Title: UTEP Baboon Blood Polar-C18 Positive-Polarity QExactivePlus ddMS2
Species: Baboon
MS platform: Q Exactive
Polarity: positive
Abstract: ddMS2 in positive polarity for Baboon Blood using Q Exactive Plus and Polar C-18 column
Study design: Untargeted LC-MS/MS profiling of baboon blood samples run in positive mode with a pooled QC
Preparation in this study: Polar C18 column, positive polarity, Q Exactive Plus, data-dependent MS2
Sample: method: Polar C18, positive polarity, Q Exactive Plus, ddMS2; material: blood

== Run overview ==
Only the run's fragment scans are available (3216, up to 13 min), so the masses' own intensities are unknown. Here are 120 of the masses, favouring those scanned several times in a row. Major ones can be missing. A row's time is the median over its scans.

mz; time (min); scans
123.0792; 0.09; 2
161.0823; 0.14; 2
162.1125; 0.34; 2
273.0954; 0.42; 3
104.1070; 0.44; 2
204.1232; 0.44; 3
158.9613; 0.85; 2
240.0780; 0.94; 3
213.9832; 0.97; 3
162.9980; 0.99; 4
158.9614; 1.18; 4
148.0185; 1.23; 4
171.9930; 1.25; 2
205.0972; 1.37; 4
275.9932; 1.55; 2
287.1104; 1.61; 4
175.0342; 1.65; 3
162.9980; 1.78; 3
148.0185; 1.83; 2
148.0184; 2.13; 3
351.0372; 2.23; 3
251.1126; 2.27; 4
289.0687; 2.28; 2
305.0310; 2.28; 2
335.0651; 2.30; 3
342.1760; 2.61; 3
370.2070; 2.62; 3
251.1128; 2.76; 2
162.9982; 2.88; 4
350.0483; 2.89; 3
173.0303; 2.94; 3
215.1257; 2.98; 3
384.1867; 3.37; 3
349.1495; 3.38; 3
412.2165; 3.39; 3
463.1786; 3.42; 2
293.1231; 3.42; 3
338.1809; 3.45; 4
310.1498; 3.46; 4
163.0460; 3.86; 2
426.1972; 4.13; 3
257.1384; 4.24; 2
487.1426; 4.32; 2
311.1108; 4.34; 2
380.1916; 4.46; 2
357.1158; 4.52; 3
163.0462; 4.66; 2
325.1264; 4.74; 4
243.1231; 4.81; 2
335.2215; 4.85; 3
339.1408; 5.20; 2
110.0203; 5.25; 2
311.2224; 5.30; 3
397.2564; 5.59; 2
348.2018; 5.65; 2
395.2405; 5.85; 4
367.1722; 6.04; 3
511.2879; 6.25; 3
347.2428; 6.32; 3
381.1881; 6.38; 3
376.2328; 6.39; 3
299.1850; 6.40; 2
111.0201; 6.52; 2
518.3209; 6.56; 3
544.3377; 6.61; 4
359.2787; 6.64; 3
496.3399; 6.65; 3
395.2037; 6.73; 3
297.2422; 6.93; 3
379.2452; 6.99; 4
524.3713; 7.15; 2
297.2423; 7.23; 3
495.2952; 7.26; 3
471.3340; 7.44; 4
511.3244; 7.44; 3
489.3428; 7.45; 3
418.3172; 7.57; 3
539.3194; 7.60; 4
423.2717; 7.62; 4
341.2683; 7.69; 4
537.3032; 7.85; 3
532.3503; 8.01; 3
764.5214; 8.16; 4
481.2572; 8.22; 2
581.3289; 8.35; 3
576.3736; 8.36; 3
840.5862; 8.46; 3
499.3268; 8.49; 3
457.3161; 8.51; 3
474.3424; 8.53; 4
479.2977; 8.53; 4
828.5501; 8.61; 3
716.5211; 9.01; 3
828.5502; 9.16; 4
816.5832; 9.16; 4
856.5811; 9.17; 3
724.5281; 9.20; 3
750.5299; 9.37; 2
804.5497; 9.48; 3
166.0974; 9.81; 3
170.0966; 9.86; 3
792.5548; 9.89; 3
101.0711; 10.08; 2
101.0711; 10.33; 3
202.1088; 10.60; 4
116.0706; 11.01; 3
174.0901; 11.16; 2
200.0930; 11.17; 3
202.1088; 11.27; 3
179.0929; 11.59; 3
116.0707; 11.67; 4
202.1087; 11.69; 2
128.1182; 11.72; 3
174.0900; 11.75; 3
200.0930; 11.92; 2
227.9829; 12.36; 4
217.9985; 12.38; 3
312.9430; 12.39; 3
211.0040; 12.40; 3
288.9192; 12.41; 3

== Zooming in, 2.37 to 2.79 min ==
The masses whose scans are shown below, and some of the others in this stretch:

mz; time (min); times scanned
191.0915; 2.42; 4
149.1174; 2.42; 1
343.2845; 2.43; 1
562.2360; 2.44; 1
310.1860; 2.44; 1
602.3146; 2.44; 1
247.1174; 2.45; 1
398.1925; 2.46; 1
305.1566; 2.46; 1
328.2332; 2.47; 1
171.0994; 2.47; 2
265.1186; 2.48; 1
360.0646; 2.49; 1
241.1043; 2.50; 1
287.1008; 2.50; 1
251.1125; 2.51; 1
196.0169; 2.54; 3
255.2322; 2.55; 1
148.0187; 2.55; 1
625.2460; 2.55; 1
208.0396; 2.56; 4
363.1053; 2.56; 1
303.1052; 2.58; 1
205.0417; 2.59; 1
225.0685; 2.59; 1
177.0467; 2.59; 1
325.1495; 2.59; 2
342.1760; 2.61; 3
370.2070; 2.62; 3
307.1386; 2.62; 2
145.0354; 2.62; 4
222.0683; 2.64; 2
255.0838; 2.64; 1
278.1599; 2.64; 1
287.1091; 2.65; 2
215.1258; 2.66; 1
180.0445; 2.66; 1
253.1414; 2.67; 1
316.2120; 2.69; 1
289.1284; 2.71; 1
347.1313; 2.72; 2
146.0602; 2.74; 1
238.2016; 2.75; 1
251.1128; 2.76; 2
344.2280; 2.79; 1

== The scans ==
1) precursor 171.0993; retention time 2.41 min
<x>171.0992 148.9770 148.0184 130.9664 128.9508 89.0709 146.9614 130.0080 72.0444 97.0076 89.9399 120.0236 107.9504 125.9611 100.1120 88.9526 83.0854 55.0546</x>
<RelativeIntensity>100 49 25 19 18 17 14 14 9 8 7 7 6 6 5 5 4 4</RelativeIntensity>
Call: Ion formula C7H16NaO3+; adduct and structure open. Another ion of the same compound would help confirm this.

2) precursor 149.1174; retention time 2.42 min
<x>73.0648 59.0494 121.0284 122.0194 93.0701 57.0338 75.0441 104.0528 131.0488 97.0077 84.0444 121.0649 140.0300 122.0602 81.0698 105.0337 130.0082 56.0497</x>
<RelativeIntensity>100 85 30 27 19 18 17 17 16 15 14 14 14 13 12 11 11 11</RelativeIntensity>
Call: Ion formula probably C7H17O3+. This spectrum alone may not be enough to confirm it. Estimated probability 0.84.
Peak assignments:
- m/z 81.0698 C6H9+
- m/z 75.0441 C3H7O2+
- m/z 73.0648 C4H9O+
- m/z 59.0494 C3H7O+
- m/z 57.0338 C3H5O+

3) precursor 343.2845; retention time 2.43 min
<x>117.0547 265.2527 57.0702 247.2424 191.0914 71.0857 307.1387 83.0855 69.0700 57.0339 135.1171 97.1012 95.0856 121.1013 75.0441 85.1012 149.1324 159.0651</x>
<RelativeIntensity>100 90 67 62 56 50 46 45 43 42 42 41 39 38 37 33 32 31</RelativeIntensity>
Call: Small ions: 135.1171 C10H15+, 121.1013 C9H13+, 117.0547 C5H9O3+, 97.1012 C7H13+, 95.0856 C7H11+, 85.1012 C6H13+, 83.0855 C6H11+, 75.0441 C3H7O2+, 71.0857 C5H11+, 69.0700 C5H9+, 57.0702 C4H9+, 57.0339 C3H5O+.

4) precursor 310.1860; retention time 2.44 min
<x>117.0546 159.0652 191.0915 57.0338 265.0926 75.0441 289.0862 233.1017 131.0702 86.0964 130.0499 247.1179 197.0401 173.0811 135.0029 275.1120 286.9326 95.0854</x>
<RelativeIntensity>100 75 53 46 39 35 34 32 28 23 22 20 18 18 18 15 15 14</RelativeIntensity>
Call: Ion formula probably C13H28NO7+. This spectrum alone may not be enough to confirm it. Estimated probability 0.65.
Peak assignments:
- m/z 247.1179 C11H19O6+
- m/z 233.1017 C10H17O6+
- m/z 191.0915 C8H15O5+
- m/z 159.0652 C7H11O4+
- m/z 131.0702 C6H11O3+
- m/z 117.0546 C5H9O3+
- m/z 95.0854 C7H11+
- m/z 75.0441 C3H7O2+
- m/z 57.0338 C3H5O+

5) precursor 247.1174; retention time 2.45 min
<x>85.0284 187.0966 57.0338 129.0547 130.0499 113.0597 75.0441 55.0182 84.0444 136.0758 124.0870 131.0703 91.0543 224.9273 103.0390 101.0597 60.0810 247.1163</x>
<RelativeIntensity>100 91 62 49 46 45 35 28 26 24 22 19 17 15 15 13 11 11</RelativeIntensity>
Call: Ion formula probably C11H19O6+. This spectrum alone may not be enough to confirm it. Estimated probability 0.55.
Peak assignments:
- m/z 247.1163 precursor
- m/z 187.0966 C9H15O4+
- m/z 131.0703 C6H11O3+
- m/z 129.0547 C6H9O3+
- m/z 113.0597 C6H9O2+
- m/z 103.0390 C4H7O3+
- m/z 101.0597 C5H9O2+
- m/z 91.0543 C7H7+
- m/z 85.0284 C4H5O2+
- m/z 75.0441 C3H7O2+
- m/z 57.0338 C3H5O+
- m/z 55.0182 C3H3O+

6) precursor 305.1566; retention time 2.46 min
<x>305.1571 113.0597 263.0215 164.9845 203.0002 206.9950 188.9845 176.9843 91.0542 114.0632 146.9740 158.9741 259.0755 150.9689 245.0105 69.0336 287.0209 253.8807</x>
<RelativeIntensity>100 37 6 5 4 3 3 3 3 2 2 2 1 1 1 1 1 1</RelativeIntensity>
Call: [M+Na]+ of C12H26O7; best candidate, uncertain: Hexaethylene glycol, OCCOCCOCCOCCOCCOCCO. Another ion of the same compound would help confirm this. Estimated probability 0.64.
Peak assignments:
- m/z 305.1571 precursor
- m/z 113.0597 C6H9O2+
- m/z 91.0542 C7H7+

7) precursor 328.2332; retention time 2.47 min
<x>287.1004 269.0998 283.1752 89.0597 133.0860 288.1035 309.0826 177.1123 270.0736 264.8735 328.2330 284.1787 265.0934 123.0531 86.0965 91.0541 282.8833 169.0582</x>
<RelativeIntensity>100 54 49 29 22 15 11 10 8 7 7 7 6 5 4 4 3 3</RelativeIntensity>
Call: Ion formula probably C14H34NO7+. A better scan would help confirm this. Much of the strong signal is not assigned to this ion.

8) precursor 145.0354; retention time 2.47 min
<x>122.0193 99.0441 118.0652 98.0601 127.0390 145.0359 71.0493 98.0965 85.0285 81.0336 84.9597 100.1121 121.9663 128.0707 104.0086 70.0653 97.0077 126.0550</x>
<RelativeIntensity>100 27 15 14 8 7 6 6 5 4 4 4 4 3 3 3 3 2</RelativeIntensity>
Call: Small ions: 99.0441 C5H7O2+, 85.0285 C4H5O2+, 71.0493 C4H7O+.

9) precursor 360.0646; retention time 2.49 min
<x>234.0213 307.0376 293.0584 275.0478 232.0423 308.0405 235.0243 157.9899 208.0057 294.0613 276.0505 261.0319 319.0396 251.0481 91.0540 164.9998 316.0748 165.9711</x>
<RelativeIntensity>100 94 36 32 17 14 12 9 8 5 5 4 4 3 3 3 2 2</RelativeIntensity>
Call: Probably not a sample metabolite as such: iron adduct ion, FeC15H18N3O4+. Estimated probability 0.63.

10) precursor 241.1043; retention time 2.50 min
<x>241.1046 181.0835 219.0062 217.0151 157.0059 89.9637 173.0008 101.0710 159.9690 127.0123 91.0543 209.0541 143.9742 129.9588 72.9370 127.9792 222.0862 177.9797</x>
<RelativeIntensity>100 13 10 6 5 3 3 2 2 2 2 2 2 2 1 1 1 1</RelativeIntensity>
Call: Losses from the precursor: C2H4O2 to 181.0835. Small ions: 101.0710 C4H9N2O+, 91.0543 C7H7+.

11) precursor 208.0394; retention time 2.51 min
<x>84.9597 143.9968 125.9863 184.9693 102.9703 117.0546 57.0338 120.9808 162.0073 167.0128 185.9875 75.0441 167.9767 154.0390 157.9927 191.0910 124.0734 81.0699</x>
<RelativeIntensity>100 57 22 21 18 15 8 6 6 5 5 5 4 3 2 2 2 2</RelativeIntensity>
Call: Probably not a sample metabolite as such: calcium adduct ion, CaC7H10N3O2+. Estimated probability 0.66.

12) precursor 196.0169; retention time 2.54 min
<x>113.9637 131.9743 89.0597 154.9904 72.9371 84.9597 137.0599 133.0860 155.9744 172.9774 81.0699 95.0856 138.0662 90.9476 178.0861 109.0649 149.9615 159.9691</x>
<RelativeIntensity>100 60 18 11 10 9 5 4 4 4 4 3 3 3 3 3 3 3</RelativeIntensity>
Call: Probably not a sample metabolite as such: iron adduct ion, FeC6H10N3O+. Estimated probability 0.73.

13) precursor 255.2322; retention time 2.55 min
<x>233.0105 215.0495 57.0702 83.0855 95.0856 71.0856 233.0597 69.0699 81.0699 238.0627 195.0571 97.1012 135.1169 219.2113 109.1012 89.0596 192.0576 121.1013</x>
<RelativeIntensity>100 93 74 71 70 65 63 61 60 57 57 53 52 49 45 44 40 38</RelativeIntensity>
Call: Ion formula C16H31O2+; adduct and structure open. Estimated probability 0.99.
Peak assignments:
- m/z 219.2113 C16H27+
- m/z 135.1169 C10H15+
- m/z 121.1013 C9H13+
- m/z 109.1012 C8H13+
- m/z 97.1012 C7H13+
- m/z 95.0856 C7H11+
- m/z 83.0855 C6H11+
- m/z 81.0699 C6H9+
- m/z 71.0856 C5H11+
- m/z 69.0699 C5H9+
- m/z 57.0702 C4H9+

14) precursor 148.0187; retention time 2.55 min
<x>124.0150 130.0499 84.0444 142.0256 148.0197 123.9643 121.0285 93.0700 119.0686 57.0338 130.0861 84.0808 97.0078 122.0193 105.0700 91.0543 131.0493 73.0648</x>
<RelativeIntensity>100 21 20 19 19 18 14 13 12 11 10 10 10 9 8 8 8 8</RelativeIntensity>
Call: Small ions: 57.0338 C3H5O+.

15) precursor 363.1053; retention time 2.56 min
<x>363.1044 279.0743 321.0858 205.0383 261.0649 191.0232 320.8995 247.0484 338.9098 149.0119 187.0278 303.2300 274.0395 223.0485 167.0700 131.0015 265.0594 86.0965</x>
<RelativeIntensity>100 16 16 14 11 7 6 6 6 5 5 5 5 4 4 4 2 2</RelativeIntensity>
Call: Small ions: 86.0965 C5H12N+.

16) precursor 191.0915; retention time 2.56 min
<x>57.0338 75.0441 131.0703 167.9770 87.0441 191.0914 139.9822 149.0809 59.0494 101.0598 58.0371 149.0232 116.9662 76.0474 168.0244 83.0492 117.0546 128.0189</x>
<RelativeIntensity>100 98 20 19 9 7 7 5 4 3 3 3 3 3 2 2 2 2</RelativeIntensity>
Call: C8H15O5+; most likely C8H14O5 as [M+H]+. No structure assigned. Estimated probability 0.78.
Peak assignments:
- m/z 191.0914 precursor
- m/z 149.0809 C6H13O4+
- m/z 131.0703 C6H11O3+
- m/z 87.0441 C4H7O2+
- m/z 75.0441 C3H7O2+
- m/z 59.0494 C3H7O+
- m/z 57.0338 C3H5O+

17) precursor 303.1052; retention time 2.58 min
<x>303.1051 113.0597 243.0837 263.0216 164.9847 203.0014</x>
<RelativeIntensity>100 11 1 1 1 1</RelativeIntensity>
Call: Losses from the precursor: C2H4O2 to 243.0837. Small ions: 113.0597 C6H9O2+. Formula candidates: C17H19O3S+ 0.21; C11H20NaO8+ 0.19.

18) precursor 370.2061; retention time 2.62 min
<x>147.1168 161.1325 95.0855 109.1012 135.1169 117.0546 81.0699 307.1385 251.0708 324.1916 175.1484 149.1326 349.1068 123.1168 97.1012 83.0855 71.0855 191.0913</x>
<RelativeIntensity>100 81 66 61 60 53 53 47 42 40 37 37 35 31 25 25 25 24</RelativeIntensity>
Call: Small ions: 161.1325 C12H17+, 149.1326 C11H17+, 147.1168 C11H15+, 135.1169 C10H15+, 123.1168 C9H15+, 117.0546 C5H9O3+, 109.1012 C8H13+, 97.1012 C7H13+, 95.0855 C7H11+, 83.0855 C6H11+, 81.0699 C6H9+, 71.0855 C5H11+. Formula candidates: C15H32NO9+ 0.24.

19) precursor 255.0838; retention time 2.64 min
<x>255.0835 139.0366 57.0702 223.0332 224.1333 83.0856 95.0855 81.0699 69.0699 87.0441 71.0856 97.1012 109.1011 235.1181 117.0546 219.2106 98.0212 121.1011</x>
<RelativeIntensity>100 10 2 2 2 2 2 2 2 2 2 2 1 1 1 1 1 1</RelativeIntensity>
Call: Small ions: 117.0546 C5H9O3+, 97.1012 C7H13+, 95.0855 C7H11+, 87.0441 C4H7O2+, 83.0856 C6H11+, 81.0699 C6H9+, 71.0856 C5H11+, 69.0699 C5H9+, 57.0702 C4H9+.

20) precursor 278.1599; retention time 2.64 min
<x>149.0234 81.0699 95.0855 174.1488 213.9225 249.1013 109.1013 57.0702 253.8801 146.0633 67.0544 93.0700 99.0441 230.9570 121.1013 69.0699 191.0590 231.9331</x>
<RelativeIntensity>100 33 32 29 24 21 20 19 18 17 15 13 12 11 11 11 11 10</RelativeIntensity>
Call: Small ions: 174.1488 C9H20NO2+, 109.1013 C8H13+, 99.0441 C5H7O2+, 95.0855 C7H11+, 81.0699 C6H9+, 69.0699 C5H9+, 67.0544 C5H7+, 57.0702 C4H9+.

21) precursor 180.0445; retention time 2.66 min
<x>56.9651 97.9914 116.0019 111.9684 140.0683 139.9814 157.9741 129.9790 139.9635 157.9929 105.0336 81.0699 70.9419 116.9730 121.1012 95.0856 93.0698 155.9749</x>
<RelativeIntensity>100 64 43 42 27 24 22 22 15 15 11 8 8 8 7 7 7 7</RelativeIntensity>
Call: Probably not a sample metabolite as such: calcium adduct ion, CaC6H10N3O+. Estimated probability 0.52.

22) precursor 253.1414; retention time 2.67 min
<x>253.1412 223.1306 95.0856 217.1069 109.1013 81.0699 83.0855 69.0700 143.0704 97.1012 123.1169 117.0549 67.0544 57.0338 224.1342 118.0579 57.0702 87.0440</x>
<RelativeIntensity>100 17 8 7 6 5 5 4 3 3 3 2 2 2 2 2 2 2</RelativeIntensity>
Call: Ion formula probably C12H22NaO4+. This spectrum alone may not be enough to confirm it. Estimated probability 0.65.
Peak assignments:
- m/z 253.1412 precursor
- m/z 223.1306 C11H20NaO3+
- m/z 143.0704 C7H11O3+
- m/z 123.1169 C9H15+
- m/z 117.0549 C5H9O3+
- m/z 109.1013 C8H13+
- m/z 97.1012 C7H13+
- m/z 95.0856 C7H11+
- m/z 87.0440 C4H7O2+
- m/z 83.0855 C6H11+
- m/z 81.0699 C6H9+
- m/z 69.0700 C5H9+
- m/z 67.0544 C5H7+
- m/z 57.0702 C4H9+
- m/z 57.0338 C3H5O+

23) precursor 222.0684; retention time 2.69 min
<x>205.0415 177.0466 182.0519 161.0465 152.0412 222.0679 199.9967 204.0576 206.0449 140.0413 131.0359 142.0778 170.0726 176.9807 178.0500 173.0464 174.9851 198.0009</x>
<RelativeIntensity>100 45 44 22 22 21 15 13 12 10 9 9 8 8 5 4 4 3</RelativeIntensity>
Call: Ion formula probably C12H13ClNO+. Another ion of the same compound would help confirm this. Estimated probability 0.62.
Peak assignments:
- m/z 222.0679 precursor
- m/z 205.0415 C12H10ClO+
- m/z 204.0576 C12H11ClN+
- m/z 177.0466 C11H10Cl+

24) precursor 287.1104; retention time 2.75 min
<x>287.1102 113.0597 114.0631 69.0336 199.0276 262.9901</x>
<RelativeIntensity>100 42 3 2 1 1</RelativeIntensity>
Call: Small ions: 113.0597 C6H9O2+, 69.0336 C4H5O+. Formula candidates: C11H20NaO7+ 0.22; C17H19O2S+ 0.15.

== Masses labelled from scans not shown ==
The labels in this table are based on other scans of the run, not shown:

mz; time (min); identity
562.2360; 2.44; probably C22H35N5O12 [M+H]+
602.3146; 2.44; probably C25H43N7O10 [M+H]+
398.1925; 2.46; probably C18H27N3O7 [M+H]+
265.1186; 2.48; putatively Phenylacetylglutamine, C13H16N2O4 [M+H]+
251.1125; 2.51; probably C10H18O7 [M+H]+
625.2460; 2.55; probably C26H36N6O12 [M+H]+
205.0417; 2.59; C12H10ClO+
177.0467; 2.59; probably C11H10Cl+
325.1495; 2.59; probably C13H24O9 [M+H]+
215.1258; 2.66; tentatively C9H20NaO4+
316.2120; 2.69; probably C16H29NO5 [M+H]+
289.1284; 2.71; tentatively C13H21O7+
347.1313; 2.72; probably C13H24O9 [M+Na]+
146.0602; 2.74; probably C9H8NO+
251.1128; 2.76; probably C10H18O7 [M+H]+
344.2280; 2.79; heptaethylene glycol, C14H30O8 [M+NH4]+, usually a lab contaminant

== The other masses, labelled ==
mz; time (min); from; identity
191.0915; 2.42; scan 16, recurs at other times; probably C8H14O5 [M+H]+ (perhaps background, or a peak's tail)
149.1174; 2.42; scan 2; tentatively C7H17O3+
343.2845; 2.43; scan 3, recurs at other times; unknown (perhaps background, or a peak's tail)
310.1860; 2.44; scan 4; tentatively C13H28NO7+
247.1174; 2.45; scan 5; tentatively C11H19O6+
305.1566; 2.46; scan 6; tentatively Hexaethylene glycol, C12H26O7 [M+Na]+, usually a lab contaminant
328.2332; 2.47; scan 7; tentatively C14H34NO7+ (the spectrum may be mixed)
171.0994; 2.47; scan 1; probably C7H16NaO3+
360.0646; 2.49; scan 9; probably an iron adduct ion
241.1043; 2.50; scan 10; unknown
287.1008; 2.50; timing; probably [M+Na]+ of the molecule that gives 265.1186 (putatively Phenylacetylglutamine)
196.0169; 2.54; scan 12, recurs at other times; probably an iron adduct ion (perhaps background, or a peak's tail)
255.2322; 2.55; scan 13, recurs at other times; C16H31O2+ (perhaps background, or a peak's tail)
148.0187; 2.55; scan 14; unknown
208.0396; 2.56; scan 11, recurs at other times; probably a calcium adduct ion (perhaps background, or a peak's tail)
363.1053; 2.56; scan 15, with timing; probably [M+K]+ of the molecule that gives 325.1495 (C13H24O9)
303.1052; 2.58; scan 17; unknown
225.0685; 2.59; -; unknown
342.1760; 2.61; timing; probably [M+NH4]+ of the molecule that gives 325.1495 (C13H24O9)
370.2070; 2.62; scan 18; unknown
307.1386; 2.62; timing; probably [M+H-H2O]+ of the molecule that gives 325.1495 (C13H24O9)
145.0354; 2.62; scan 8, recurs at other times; unknown (perhaps background, or a peak's tail)
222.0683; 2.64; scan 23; tentatively C12H13ClNO+
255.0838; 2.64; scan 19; unknown
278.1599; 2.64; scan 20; unknown
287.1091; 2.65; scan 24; unknown
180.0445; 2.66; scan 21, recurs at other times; probably a calcium adduct ion (perhaps background, or a peak's tail)
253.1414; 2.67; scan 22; tentatively C12H22NaO4+
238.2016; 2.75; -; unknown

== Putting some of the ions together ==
- At 2.48 min, 2 masses probably come from one molecule, putatively Phenylacetylglutamine (C13H16N2O4): 265.1186 [M+H]+ and 287.1008 [M+Na]+.
- At 2.59 min, 4 masses probably come from one molecule, C13H24O9: 325.1495 [M+H]+, 342.1760 [M+NH4]+, 363.1053 [M+K]+ and 307.1386 [M+H-H2O]+.